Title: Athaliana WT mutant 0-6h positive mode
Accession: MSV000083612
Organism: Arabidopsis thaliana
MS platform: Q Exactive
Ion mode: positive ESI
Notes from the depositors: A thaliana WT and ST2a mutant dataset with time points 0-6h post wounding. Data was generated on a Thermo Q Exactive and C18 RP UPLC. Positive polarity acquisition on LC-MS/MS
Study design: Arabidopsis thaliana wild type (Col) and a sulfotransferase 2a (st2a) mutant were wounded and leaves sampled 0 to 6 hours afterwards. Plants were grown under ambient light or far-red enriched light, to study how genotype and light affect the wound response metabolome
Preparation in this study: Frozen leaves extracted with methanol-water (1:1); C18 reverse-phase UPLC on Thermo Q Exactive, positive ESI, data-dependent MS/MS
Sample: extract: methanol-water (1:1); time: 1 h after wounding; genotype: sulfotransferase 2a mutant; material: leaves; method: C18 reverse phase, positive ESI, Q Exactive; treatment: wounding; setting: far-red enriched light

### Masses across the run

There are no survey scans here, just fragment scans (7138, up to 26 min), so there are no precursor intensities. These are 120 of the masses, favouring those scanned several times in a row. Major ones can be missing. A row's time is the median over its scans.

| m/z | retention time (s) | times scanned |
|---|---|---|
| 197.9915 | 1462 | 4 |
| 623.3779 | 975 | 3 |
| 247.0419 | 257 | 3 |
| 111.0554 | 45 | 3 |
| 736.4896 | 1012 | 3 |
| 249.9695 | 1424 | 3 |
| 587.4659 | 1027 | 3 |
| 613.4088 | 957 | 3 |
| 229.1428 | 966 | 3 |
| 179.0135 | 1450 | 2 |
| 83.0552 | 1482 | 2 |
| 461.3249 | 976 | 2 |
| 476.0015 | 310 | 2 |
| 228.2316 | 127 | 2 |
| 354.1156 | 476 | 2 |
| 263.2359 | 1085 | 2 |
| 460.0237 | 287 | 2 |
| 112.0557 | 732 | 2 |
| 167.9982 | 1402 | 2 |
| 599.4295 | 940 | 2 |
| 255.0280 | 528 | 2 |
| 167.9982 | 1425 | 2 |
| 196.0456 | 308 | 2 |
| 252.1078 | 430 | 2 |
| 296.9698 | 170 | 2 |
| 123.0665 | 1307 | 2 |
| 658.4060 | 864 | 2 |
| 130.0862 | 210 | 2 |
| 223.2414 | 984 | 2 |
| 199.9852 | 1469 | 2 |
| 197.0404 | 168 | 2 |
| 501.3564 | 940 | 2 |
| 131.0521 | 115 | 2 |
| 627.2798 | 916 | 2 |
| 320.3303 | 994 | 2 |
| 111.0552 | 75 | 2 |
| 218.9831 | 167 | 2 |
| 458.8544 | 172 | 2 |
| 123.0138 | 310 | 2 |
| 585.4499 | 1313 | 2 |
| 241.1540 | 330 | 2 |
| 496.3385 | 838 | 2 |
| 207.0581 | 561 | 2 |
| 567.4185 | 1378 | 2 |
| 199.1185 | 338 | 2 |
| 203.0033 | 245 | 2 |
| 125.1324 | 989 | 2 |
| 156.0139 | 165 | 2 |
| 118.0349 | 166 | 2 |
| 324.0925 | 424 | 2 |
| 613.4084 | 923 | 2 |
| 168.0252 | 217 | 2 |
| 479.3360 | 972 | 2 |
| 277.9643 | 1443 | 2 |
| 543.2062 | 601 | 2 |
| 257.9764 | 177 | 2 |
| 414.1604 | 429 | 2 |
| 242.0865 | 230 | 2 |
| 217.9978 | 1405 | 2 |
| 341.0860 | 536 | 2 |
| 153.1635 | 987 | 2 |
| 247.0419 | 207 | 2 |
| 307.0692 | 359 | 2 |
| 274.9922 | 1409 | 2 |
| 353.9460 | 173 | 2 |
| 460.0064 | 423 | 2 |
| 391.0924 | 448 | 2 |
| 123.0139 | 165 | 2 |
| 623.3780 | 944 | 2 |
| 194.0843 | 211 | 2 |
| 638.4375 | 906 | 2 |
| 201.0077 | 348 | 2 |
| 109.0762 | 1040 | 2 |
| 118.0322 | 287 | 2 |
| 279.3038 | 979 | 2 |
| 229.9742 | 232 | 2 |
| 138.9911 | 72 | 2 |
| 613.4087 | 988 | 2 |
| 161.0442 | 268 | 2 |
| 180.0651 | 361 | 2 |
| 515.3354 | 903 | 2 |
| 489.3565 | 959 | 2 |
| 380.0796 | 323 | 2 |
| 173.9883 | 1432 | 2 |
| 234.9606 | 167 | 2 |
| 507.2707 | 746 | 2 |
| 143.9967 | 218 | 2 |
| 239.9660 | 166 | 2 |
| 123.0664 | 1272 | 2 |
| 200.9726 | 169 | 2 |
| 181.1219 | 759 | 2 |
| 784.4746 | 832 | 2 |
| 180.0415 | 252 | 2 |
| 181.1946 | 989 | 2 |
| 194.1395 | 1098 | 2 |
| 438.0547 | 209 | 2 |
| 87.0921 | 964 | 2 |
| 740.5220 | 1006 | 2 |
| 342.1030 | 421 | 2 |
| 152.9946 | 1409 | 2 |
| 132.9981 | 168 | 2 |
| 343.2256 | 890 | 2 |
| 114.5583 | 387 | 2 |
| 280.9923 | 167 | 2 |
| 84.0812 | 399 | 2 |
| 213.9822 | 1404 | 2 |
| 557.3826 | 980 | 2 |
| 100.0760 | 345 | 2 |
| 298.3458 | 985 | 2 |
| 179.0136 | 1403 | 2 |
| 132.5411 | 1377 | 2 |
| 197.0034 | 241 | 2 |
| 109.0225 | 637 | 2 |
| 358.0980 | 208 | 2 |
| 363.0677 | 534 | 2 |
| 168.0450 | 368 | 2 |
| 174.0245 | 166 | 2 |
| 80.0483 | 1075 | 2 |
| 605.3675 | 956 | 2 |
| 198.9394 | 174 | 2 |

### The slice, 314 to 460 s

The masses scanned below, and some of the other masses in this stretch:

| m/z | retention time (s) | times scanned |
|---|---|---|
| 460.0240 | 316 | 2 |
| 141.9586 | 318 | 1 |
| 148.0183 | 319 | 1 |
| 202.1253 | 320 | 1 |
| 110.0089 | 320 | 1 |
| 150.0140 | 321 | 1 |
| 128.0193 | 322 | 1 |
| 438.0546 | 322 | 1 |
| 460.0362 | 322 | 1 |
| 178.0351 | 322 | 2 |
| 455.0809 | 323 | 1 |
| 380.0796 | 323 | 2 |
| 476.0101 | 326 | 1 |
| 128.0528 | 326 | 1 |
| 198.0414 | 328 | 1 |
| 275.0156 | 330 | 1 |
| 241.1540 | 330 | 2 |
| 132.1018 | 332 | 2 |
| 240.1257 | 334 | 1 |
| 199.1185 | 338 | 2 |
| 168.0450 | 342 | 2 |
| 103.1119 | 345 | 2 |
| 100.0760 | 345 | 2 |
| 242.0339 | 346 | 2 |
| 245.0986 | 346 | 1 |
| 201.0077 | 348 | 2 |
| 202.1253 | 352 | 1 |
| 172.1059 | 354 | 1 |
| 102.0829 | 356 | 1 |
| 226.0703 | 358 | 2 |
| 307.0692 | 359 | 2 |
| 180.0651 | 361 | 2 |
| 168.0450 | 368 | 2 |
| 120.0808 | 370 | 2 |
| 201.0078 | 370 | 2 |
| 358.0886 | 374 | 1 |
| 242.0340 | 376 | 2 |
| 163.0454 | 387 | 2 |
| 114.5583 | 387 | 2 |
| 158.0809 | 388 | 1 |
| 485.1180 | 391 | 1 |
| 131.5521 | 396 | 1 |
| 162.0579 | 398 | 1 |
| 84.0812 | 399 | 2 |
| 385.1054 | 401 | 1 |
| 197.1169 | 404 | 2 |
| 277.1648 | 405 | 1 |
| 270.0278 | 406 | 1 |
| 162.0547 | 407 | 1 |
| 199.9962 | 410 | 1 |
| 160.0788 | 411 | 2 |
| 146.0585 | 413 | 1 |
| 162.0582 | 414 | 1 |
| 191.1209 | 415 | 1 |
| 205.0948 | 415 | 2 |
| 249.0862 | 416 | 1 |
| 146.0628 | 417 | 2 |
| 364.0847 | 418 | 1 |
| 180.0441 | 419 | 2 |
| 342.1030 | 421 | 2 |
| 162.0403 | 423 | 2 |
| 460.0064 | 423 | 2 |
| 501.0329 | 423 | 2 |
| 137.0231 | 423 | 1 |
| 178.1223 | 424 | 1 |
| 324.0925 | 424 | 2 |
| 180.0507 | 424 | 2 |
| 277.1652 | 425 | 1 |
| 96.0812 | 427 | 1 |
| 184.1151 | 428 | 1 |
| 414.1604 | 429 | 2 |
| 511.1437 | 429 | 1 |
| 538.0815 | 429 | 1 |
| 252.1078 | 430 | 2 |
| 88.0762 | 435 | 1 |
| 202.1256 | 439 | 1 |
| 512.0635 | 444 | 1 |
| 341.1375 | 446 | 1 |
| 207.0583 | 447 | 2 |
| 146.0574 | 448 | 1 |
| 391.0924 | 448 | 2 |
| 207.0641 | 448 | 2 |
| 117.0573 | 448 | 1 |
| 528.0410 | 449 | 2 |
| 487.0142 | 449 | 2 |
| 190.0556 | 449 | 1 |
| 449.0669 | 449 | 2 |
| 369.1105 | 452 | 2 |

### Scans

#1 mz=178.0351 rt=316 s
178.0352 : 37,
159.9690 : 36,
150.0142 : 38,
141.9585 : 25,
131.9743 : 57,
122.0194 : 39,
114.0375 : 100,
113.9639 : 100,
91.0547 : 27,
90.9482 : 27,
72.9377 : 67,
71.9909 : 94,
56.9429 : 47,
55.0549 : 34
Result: Ion formula C6H12NOS2+; adduct and structure open. Much of the strong signal is not assigned to this ion.

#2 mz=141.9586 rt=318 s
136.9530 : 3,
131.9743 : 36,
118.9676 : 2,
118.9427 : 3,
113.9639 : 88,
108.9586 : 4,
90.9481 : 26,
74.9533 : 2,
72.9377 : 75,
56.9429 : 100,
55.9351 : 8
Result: Reads as inorganic or metal-containing ion.

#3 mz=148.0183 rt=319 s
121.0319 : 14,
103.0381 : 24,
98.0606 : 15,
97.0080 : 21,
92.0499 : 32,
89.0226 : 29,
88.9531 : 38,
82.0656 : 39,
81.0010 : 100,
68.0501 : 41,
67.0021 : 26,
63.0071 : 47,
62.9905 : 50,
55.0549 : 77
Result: Fragments with one fitting formula: 68.0501 C4H6N+, 55.0549 C4H7+.

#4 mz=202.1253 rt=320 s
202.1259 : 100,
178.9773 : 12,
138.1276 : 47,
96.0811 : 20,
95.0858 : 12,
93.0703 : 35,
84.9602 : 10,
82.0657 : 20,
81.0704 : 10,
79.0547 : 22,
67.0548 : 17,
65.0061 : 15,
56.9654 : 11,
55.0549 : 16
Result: Likely 9-methanesulfinylnonanenitrile, C[S+]([O-])CCCCCCCCC#N or a close isomer (C10H19NOS, [M+H]+).
Peak assignments:
- 202.1259 = C10H20NOS+ (precursor)
- 138.1276 = C9H16N+ loss of CH4OS
- 96.0811 = C6H10N+
- 95.0858 = C7H11+
- 93.0703 = C7H9+
- 82.0657 = C5H8N+
- 81.0704 = C6H9+
- 79.0547 = C6H7+
- 67.0548 = C5H7+
- 65.0061 = CH5OS+
- 55.0549 = C4H7+
Possible structures for C10H19NOS [M+H]+ (probability):
- 9-methanesulfinylnonanenitrile, C[S+]([O-])CCCCCCCCC#N 0.35
- something else 0.65

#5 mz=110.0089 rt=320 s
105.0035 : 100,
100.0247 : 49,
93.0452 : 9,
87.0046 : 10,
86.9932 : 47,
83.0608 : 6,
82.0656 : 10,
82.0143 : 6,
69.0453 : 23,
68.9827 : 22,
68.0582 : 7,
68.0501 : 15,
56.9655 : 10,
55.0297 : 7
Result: Probably not a sample metabolite as such: magnesium adduct ion, MgC3H4NO2+.

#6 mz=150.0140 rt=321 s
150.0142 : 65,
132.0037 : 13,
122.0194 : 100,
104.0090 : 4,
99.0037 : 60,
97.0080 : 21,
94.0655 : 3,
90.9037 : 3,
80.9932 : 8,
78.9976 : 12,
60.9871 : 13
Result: Neutral losses: H2O to 132.0037, CO to 122.0194.

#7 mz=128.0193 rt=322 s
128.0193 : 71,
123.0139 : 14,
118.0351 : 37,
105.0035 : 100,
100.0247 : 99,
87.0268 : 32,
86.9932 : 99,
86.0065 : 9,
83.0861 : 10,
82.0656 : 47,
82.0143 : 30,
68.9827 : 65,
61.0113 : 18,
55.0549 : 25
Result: Probably not a sample metabolite as such: magnesium adduct ion, MgC3H6NO3+.

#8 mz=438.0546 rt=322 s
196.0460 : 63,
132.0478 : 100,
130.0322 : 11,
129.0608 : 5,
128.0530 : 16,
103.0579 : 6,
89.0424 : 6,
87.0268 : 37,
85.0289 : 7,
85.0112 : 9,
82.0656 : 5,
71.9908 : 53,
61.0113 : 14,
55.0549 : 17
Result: Level 2: Glucoraphanin | C12H23NO10S3 | [M+H]+ | CS(=O)CCCCC(=NOS(=O)(=O)O)SC1OC(CO)C(O)C(O)C1O. Compound class: Organooxygen compounds.
Peak assignments:
- 132.0478 = C5H10NOS+
- 130.0322 = C5H8NOS+
- 128.0530 = C6H10NS+
- 103.0579 = C5H11S+
- 89.0424 = C4H9S+
- 87.0268 = C4H7S+
- 85.0289 = C4H5O2+
- 85.0112 = C4H5S+
- 82.0656 = C5H8N+
- 71.9908 = C2H2NS+
- 61.0113 = C2H5S+
- 55.0549 = C4H7+

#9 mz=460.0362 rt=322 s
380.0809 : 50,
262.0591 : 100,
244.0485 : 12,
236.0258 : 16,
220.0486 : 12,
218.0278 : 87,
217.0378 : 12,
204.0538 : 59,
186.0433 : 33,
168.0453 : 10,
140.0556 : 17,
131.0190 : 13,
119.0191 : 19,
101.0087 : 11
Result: Elutes with scan 8, and the two masses fit one molecule, C12H23NO10S3, as [M+H]+ there and [M+Na]+ here. Likely Glucoraphanin, C[S+]([O-])CCCCC(=NOS(=O)(=O)O)SC1OC(CO)C(O)C(O)C1O or a close isomer (C12H23NO10S3, [M+Na]+).
Peak assignments:
- 380.0809 = C12H23NNaO7S2+ loss of SO3
- 262.0591 = C6H16NO8S+
- 244.0485 = C6H14NO7S+
- 217.0378 = C5H13O7S+
- 186.0433 = C4H12NO5S+
- 140.0556 = C3H10NO5+
Possible structures for C12H23NO10S3 [M+Na]+ (probability):
- Glucoraphanin, C[S+]([O-])CCCCC(=NOS(=O)(=O)O)SC1OC(CO)C(O)C(O)C1O 0.26
- something else 0.74

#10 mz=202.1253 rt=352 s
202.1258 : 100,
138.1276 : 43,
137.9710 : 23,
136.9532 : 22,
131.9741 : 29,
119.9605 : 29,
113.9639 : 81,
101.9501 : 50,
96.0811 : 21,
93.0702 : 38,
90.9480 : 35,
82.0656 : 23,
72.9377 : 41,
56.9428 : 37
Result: Ion formula C10H20NOS+; adduct and structure open. A better scan would help confirm this. Much of the strong signal is not assigned to this ion.

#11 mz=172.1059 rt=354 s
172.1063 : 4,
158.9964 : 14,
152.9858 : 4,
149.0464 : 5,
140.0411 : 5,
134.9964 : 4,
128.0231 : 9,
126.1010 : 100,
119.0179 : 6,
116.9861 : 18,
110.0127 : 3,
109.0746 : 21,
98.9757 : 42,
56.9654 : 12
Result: Neutral losses: CH2O2 to 126.1010.

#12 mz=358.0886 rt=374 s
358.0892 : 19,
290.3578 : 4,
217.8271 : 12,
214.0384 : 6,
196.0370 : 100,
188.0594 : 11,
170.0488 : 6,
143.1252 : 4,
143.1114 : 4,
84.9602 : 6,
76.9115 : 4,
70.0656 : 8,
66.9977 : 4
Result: Neutral losses: C6H10O5 to 196.0370. Fragments with one fitting formula: 70.0656 C4H8N+.

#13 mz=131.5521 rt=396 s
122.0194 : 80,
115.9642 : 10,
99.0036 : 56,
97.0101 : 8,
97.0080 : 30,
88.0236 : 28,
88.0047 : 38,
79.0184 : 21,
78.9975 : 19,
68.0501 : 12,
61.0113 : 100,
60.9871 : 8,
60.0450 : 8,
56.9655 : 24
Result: Not annotated.

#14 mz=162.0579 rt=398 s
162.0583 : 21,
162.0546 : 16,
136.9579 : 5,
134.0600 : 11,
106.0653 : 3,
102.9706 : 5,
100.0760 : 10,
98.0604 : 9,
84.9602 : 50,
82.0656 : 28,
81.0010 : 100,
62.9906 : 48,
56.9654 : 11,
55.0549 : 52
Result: Ion C6H12NO2S+, likely [M+H]+ of C6H11NO2S; structure open. Likely class: Sulfonyls.
Peak assignments:
- 162.0583 = C6H12NO2S+ (precursor)
- 100.0760 = C5H10NO+ loss of CH2OS
- 98.0604 = C5H8NO+ loss of CH4OS
- 82.0656 = C5H8N+ loss of CH4O2S
- 81.0010 = CH5O2S+ loss of C5H7N
- 62.9906 = CH3OS+ loss of C5H9NO
- 55.0549 = C4H7+
Possible structures for C6H11NO2S [M+H]+ (probability):
- 5-methylsulfonylpentanenitrile, CS(=O)(=O)CCCCC#N 0.13
- something else 0.87

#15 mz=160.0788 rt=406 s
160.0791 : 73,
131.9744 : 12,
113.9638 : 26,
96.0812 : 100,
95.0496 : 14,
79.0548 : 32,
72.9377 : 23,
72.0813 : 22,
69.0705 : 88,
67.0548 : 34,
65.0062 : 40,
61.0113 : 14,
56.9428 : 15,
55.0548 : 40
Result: Ion formula C7H14NOS+; adduct and structure open.
Peak assignments:
- 160.0791 = C7H14NOS+ (precursor)
- 96.0812 = C6H10N+ loss of CH4OS
- 95.0496 = C6H7O+
- 79.0548 = C6H7+
- 72.0813 = C4H10N+ loss of C3H4OS
- 69.0705 = C5H9+ loss of C2H5NOS
- 67.0548 = C5H7+ loss of C2H7NOS
- 65.0062 = CH5OS+ loss of C6H9N
- 61.0113 = C2H5S+ loss of C5H9NO
- 55.0548 = C4H7+

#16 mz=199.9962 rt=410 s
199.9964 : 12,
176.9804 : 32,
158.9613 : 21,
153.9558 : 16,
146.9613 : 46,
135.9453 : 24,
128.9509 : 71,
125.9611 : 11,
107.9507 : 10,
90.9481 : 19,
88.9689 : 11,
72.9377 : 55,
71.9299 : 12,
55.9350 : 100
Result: Reads as inorganic or metal-containing ion.

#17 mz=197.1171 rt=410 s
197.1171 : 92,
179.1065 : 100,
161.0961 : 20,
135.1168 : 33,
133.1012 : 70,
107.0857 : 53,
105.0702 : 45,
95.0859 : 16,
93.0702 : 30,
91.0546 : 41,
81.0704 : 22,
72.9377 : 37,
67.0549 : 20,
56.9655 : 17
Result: Level 3: C11H16O3 | [M+H]+ | Loliolide or isomer | CC1(C)CC(O)CC2(C)OC(=O)C=C12. Class: Organoheterocyclic compounds > Benzofurans.
Peak assignments:
- 197.1171 = C11H17O3+ (precursor)
- 179.1065 = C11H15O2+ loss of H2O
- 161.0961 = C11H13O+ loss of 2 H2O
- 135.1168 = C10H15+ loss of CH2O3
- 133.1012 = C10H13+ loss of CH2O2 + H2O
- 107.0857 = C8H11+ loss of C3H6O3
- 105.0702 = C8H9+ loss of C3H8O3
- 95.0859 = C7H11+
- 93.0702 = C7H9+
- 91.0546 = C7H7+
- 81.0704 = C6H9+

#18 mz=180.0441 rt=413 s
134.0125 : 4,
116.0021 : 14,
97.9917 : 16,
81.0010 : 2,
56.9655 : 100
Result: Probably not a sample metabolite as such: calcium adduct ion, CaC6H10N3O+.

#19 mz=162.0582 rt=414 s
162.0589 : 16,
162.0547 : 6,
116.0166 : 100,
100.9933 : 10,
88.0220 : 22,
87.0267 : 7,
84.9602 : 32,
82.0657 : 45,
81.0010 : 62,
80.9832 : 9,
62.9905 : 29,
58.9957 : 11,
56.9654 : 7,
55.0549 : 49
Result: Ion C6H12NO2S+, likely [M+H]+ of C6H11NO2S; structure open. Likely class: Sulfonyls.
Peak assignments:
- 162.0589 = C6H12NO2S+ (precursor)
- 116.0166 = C4H6NOS+ loss of C2H6O
- 88.0220 = C3H6NS+ loss of C3H6O2
- 87.0267 = C4H7S+ loss of C2H5NO2
- 82.0657 = C5H8N+ loss of CH4O2S
- 81.0010 = CH5O2S+ loss of C5H7N
- 62.9905 = CH3OS+ loss of C5H9NO
- 58.9957 = C2H3S+
- 55.0549 = C4H7+

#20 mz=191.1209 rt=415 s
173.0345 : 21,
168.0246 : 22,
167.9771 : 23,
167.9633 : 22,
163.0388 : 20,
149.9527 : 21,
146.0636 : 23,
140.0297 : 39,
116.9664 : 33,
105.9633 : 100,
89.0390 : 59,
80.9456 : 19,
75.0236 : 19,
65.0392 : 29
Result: Neutral losses: C2H7N to 146.0636.

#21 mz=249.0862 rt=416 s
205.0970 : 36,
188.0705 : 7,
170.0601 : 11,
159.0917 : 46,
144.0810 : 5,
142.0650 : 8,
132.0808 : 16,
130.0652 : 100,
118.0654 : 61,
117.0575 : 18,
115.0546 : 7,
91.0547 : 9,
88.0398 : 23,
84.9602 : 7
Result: Ion C12H13N2O4+, likely [M+H]+ of C12H12N2O4; structure open. Likely class: Carboxylic acids and derivatives.
Peak assignments:
- 205.0970 = C11H13N2O2+ loss of CO2
- 188.0705 = C11H10NO2+ loss of CH3NO2
- 170.0601 = C11H8NO+ loss of CH5NO3
- 159.0917 = C10H11N2+ loss of C2H2O4
- 144.0810 = C10H10N+
- 142.0650 = C10H8N+
- 132.0808 = C9H10N+
- 130.0652 = C9H8N+
- 118.0654 = C8H8N+
- 117.0575 = C8H7N+•
- 115.0546 = C9H7+
- 91.0547 = C7H7+
- 88.0398 = C3H6NO2+

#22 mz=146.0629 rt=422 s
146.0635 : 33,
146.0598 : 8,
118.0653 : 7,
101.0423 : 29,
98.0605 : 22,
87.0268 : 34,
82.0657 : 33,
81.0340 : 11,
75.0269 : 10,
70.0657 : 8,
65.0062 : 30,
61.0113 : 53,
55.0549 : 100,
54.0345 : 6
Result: Ion formula C6H12NOS+; adduct and structure open. Likely class: Sulfoxides.
Peak assignments:
- 146.0635 = C6H12NOS+ (precursor)
- 101.0423 = C5H9S+ loss of CH3NO
- 98.0605 = C5H8NO+ loss of CH4S
- 87.0268 = C4H7S+ loss of C2H5NO
- 82.0657 = C5H8N+ loss of CH4OS
- 81.0340 = C5H5O+
- 75.0269 = C3H7S+ loss of C3H5NO
- 70.0657 = C4H8N+ loss of C2H4OS
- 65.0062 = CH5OS+ loss of C5H7N
- 61.0113 = C2H5S+ loss of C4H7NO
- 55.0549 = C4H7+ loss of C2H5NOS
- 54.0345 = C3H4N+ loss of C3H8OS

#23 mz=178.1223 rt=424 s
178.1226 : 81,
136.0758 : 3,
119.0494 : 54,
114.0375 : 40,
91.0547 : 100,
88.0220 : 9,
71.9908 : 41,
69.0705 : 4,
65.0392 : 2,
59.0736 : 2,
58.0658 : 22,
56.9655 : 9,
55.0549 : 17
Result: Ion formula C11H16NO+; adduct and structure open.
Peak assignments:
- 178.1226 = C11H16NO+ (precursor)
- 119.0494 = C8H7O+ loss of C3H9N
- 91.0547 = C7H7+ loss of C4H9NO
- 58.0658 = C3H8N+
- 55.0549 = C4H7+
Possible structures for C11H16NO [M]+ (probability):
- trimethyl-(2-oxo-1-phenylethyl)azanium, C[N+](C)(C)C(C=O)c1ccccc1 0.09
- (4-formylphenyl)methyl-trimethylazanium, C[N+](C)(C)Cc1ccc(C=O)cc1 0.09
- trimethyl(phenacyl)azanium, C[N+](C)(C)CC(=O)c1ccccc1 0.07
- something else 0.75

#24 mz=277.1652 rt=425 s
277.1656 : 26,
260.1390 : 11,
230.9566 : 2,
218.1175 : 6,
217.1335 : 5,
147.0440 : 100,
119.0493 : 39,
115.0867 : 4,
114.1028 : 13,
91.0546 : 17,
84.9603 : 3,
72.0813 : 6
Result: [M+H]+ of Coumaroyl agmatine (C14H20N4O2); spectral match. NC(N)=NCCCCNC(=O)C=Cc1ccc(O)cc1. Belongs to Cinnamic acids and derivatives.
Peak assignments:
- 277.1656 = C14H21N4O2+ (precursor)
- 218.1175 = C13H16NO2+ (piece *CCCCNC(=O)C=Cc1ccc(O)cc1)
- 217.1335 = C13H17N2O+ loss of CH4N2O
- 147.0440 = C9H7O2+ coumaroyl acylium
- 119.0493 = C8H7O+ (piece *C=Cc1ccc(O)cc1)
- 115.0867 = C5H11N2O+
- 114.1028 = C5H12N3+ (piece *CCCCN=C(N)N)
- 91.0546 = C7H7+ benzyl/tropylium
- 72.0813 = C4H10N+

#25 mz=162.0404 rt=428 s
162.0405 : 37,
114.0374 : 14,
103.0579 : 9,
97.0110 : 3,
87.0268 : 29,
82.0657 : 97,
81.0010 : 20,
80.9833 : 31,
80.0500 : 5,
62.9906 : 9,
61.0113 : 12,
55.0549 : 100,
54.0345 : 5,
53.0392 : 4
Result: Ion C6H12NS2+, likely [M+H]+ of C6H11NS2; structure open. Likely class: Organic disulfides.
Peak assignments:
- 162.0405 = C6H12NS2+ (precursor)
- 114.0374 = C5H8NS+ loss of CH4S
- 103.0579 = C5H11S+ loss of CHNS
- 87.0268 = C4H7S+ loss of C2H5NS
- 82.0657 = C5H8N+ loss of CH4S2
- 80.9833 = CH5S2+ loss of C5H7N
- 80.0500 = C5H6N+
- 61.0113 = C2H5S+
- 55.0549 = C4H7+
- 54.0345 = C3H4N+
- 53.0392 = C4H5+
Possible structures for C6H11NS2 [M+H]+ (probability):
- 5-(methyldisulfanyl)pentanenitrile, CSSCCCCC#N 0.17
- 4-(Methylthio)butyl thiocyanate, CSCCCCSC#N 0.03
- something else 0.80

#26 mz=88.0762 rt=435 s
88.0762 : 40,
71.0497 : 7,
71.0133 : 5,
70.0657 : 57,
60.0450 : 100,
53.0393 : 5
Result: Ion C4H10NO+, likely [M+H]+ of C4H9NO; structure open.
Peak assignments:
- 88.0762 = C4H10NO+ (precursor)
- 71.0497 = C4H7O+ loss of NH3
- 70.0657 = C4H8N+ loss of H2O
- 60.0450 = C2H6NO+ loss of C2H4
- 53.0393 = C4H5+ loss of H2O + NH3
Possible structures for C4H9NO [M+H]+ (probability):
- N-ethylacetamide, CCNC(C)=O 0.41
- 3-methylazetidin-2-ol, CC1CNC1O 0.06
- 1-methylazetidin-2-ol, CN1CCC1O 0.06
- 2-methylazetidin-2-ol, CC1(O)CCN1 0.04
- something else 0.43

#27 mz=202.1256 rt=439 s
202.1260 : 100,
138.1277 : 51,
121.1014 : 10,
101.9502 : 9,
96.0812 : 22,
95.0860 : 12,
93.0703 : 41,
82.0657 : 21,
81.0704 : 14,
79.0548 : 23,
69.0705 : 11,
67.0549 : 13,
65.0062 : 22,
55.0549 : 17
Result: Level 3: C10H19NOS | [M+H]+ | 9-methanesulfinylnonanenitrile or isomer | CS(=O)CCCCCCCCC#N. Belongs to Organosulfur compounds > Sulfoxides.
Peak assignments:
- 202.1260 = C10H20NOS+ (precursor)
- 138.1277 = C9H16N+ loss of CH4OS
- 121.1014 = C9H13+
- 96.0812 = C6H10N+
- 95.0860 = C7H11+
- 93.0703 = C7H9+
- 82.0657 = C5H8N+
- 81.0704 = C6H9+
- 79.0548 = C6H7+

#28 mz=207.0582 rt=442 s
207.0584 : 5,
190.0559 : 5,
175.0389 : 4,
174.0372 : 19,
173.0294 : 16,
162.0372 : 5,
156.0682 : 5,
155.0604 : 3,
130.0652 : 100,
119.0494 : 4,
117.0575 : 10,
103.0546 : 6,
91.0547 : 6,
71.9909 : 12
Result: Ion formula C10H11N2OS+; adduct and structure open. Likely class: Indoles and derivatives.
Peak assignments:
- 207.0584 = C10H11N2OS+ (precursor)
- 173.0294 = C10H7NS+•
- 162.0372 = C9H8NS+ loss of CH3NO
- 130.0652 = C9H8N+ loss of CH3NOS
- 117.0575 = C8H7N+•
- 103.0546 = C8H7+
- 91.0547 = C7H7+
- 71.9909 = C2H2NS+

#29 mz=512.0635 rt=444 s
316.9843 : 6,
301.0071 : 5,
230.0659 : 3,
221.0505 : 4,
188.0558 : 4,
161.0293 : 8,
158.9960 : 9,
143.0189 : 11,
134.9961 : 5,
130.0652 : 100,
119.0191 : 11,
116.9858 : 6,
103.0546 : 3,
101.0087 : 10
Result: Fragments with one fitting formula: 130.0652 C9H8N+. Commonly read as 130.0652 (indole methylene), though other structures fit.

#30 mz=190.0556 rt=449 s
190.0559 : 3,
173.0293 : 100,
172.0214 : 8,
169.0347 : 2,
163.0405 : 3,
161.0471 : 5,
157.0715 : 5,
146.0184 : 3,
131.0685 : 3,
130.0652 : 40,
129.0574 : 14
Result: Neutral losses: NH3 to 173.0293. Fragments with one fitting formula: 130.0652 C9H8N+. Commonly read as 130.0652 (indole methylene), though other structures fit.

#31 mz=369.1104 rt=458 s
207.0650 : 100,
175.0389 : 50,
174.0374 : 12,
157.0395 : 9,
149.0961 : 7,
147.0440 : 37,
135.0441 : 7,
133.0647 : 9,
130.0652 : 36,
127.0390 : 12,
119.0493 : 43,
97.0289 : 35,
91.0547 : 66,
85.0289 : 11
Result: Ion formula probably C16H21N2O6S+.
Peak assignments:
- 207.0650 = C11H11O4+
- 175.0389 = C10H7O3+
- 174.0374 = C10H8NS+
- 157.0395 = C9H5N2O+
- 149.0961 = C10H13O+
- 147.0440 = C9H7O2+
- 135.0441 = C8H7O2+
- 133.0647 = C9H9O+
- 130.0652 = C9H8N+
- 127.0390 = C6H7O3+
- 119.0493 = C8H7O+
- 97.0289 = C5H5O2+
- 91.0547 = C7H7+
- 85.0289 = C4H5O2+

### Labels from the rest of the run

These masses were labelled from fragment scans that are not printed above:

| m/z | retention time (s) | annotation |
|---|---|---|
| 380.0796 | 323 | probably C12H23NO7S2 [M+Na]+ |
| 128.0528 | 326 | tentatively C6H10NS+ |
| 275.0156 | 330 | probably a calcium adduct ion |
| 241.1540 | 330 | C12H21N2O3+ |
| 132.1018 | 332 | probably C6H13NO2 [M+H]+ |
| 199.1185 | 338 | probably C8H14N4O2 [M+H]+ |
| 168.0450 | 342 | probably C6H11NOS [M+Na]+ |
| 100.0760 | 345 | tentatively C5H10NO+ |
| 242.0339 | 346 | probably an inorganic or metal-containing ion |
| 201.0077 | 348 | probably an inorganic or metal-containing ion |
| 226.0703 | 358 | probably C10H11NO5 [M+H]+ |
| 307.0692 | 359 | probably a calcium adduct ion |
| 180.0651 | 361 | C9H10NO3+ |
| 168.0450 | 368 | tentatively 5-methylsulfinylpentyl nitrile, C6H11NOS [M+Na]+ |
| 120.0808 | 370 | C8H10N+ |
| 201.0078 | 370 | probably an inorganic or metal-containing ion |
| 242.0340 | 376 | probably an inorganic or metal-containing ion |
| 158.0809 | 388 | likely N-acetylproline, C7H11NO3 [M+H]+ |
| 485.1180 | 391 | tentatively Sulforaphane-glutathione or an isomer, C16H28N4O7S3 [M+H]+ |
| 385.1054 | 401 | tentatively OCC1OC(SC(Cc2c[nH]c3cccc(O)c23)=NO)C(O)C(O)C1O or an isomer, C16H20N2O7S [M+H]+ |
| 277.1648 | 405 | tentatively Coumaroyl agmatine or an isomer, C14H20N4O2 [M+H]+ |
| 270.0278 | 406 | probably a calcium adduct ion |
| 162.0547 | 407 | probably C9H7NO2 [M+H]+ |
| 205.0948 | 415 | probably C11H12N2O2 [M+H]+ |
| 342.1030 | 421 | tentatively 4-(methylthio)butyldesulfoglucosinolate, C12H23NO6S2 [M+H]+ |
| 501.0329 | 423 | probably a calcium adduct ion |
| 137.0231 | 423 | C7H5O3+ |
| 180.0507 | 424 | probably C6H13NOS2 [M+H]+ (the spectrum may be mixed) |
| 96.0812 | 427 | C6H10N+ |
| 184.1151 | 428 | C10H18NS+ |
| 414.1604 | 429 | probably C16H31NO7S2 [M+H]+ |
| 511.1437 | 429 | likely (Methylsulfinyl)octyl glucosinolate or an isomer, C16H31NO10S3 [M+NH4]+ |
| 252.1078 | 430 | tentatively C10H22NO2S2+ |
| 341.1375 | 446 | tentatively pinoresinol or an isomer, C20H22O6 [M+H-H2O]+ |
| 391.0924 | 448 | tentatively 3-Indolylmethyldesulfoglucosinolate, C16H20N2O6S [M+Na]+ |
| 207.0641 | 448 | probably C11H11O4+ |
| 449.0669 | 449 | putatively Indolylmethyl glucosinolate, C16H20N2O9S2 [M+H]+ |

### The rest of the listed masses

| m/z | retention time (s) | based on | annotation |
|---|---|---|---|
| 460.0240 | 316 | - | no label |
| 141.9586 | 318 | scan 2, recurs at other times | probably an inorganic or metal-containing ion (perhaps background, or a peak's tail) |
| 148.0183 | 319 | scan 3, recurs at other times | no label (perhaps background, or a peak's tail) |
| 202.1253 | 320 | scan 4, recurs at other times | likely 9-methanesulfinylnonanenitrile or an isomer, C10H19NOS [M+H]+ (perhaps background, or a peak's tail) |
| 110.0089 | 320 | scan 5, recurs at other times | probably a magnesium adduct ion (perhaps background, or a peak's tail) |
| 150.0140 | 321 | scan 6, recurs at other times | no label (perhaps background, or a peak's tail) |
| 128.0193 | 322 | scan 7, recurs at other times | probably a magnesium adduct ion (perhaps background, or a peak's tail) |
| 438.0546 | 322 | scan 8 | putatively Glucoraphanin, C12H23NO10S3 [M+H]+ |
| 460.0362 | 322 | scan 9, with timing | probably [M+Na]+ of the molecule that gives 438.0546 (putatively Glucoraphanin) |
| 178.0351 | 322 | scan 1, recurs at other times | probably C6H12NOS2+ (the spectrum may be mixed) (perhaps background, or a peak's tail) |
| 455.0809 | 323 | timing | probably [M+NH4]+ of the molecule that gives 438.0546 (putatively Glucoraphanin) |
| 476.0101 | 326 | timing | probably [M+K]+ of the molecule that gives 438.0546 (putatively Glucoraphanin) |
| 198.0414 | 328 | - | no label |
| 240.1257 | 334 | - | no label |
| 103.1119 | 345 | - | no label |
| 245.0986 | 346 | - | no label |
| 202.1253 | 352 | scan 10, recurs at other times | probably C10H20NOS+ (the spectrum may be mixed) (perhaps background, or a peak's tail) |
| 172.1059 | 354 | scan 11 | no label |
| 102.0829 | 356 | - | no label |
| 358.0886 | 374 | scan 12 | no label |
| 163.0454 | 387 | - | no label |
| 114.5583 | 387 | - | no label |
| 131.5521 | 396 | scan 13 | no label |
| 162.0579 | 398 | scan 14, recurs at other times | probably C6H11NO2S [M+H]+ (perhaps background, or a peak's tail) |
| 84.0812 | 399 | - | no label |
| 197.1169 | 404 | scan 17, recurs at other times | tentatively Loliolide or an isomer, C11H16O3 [M+H]+ (perhaps background, or a peak's tail) |
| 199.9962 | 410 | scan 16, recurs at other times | probably an inorganic or metal-containing ion (perhaps background, or a peak's tail) |
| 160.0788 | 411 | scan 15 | C7H14NOS+ |
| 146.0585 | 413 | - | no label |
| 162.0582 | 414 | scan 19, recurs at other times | probably C6H11NO2S [M+H]+ (perhaps background, or a peak's tail) |
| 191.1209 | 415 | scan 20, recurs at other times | no label (perhaps background, or a peak's tail) |
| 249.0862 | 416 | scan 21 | probably C12H12N2O4 [M+H]+ |
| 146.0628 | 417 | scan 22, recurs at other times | C6H12NOS+ (perhaps background, or a peak's tail) |
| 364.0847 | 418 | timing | probably [M+Na]+ of the molecule that gives 342.1030 (tentatively 4-(methylthio)butyldesulfoglucosinolate) |
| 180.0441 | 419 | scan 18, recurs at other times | probably a calcium adduct ion (perhaps background, or a peak's tail) |
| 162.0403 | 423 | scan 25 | probably C6H11NS2 [M+H]+ |
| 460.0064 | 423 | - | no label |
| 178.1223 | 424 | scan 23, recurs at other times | C11H16NO+ (perhaps background, or a peak's tail) |
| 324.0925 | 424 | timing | probably [M+H-H2O]+ of the molecule that gives 342.1030 (tentatively 4-(methylthio)butyldesulfoglucosinolate) |
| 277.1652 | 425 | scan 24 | putatively Coumaroyl agmatine, C14H20N4O2 [M+H]+ |
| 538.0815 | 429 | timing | probably [M+2Na-H]+ of the molecule that gives 511.1437 (likely (Methylsulfinyl)octyl glucosinolate or an isomer) |
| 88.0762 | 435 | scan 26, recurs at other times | probably C4H9NO [M+H]+ (perhaps background, or a peak's tail) |
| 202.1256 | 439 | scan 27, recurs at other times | tentatively 9-methanesulfinylnonanenitrile or an isomer, C10H19NOS [M+H]+ (perhaps background, or a peak's tail) |
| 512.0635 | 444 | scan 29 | no label |
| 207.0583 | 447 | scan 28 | C10H11N2OS+ |
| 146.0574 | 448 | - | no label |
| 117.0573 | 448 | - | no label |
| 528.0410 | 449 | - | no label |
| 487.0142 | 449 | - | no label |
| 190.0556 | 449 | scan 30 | no label |
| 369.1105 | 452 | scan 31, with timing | probably [M+H]+ of the molecule that gives 391.0924 (tentatively 3-Indolylmethyldesulfoglucosinolate) |

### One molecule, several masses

- At 322 s, 4 masses probably come from one molecule, putatively Glucoraphanin (C12H23NO10S3): 438.0546 [M+H]+, 460.0362 [M+Na]+, 455.0809 [M+NH4]+ and 476.0101 [M+K]+.
- At 421 s, 3 masses probably come from one molecule, tentatively 4-(methylthio)butyldesulfoglucosinolate (C12H23NO6S2): 342.1030 [M+H]+, 364.0847 [M+Na]+ and 324.0925 [M+H-H2O]+.
- At 429 s, 2 masses probably come from one molecule, likely (Methylsulfinyl)octyl glucosinolate or an isomer (C16H31NO10S3): 511.1437 [M+NH4]+ and 538.0815 [M+2Na-H]+.
- At 448 s, 2 masses probably come from one molecule, tentatively 3-Indolylmethyldesulfoglucosinolate (C16H20N2O6S): 391.0924 [M+Na]+ and 369.1105 [M+H]+.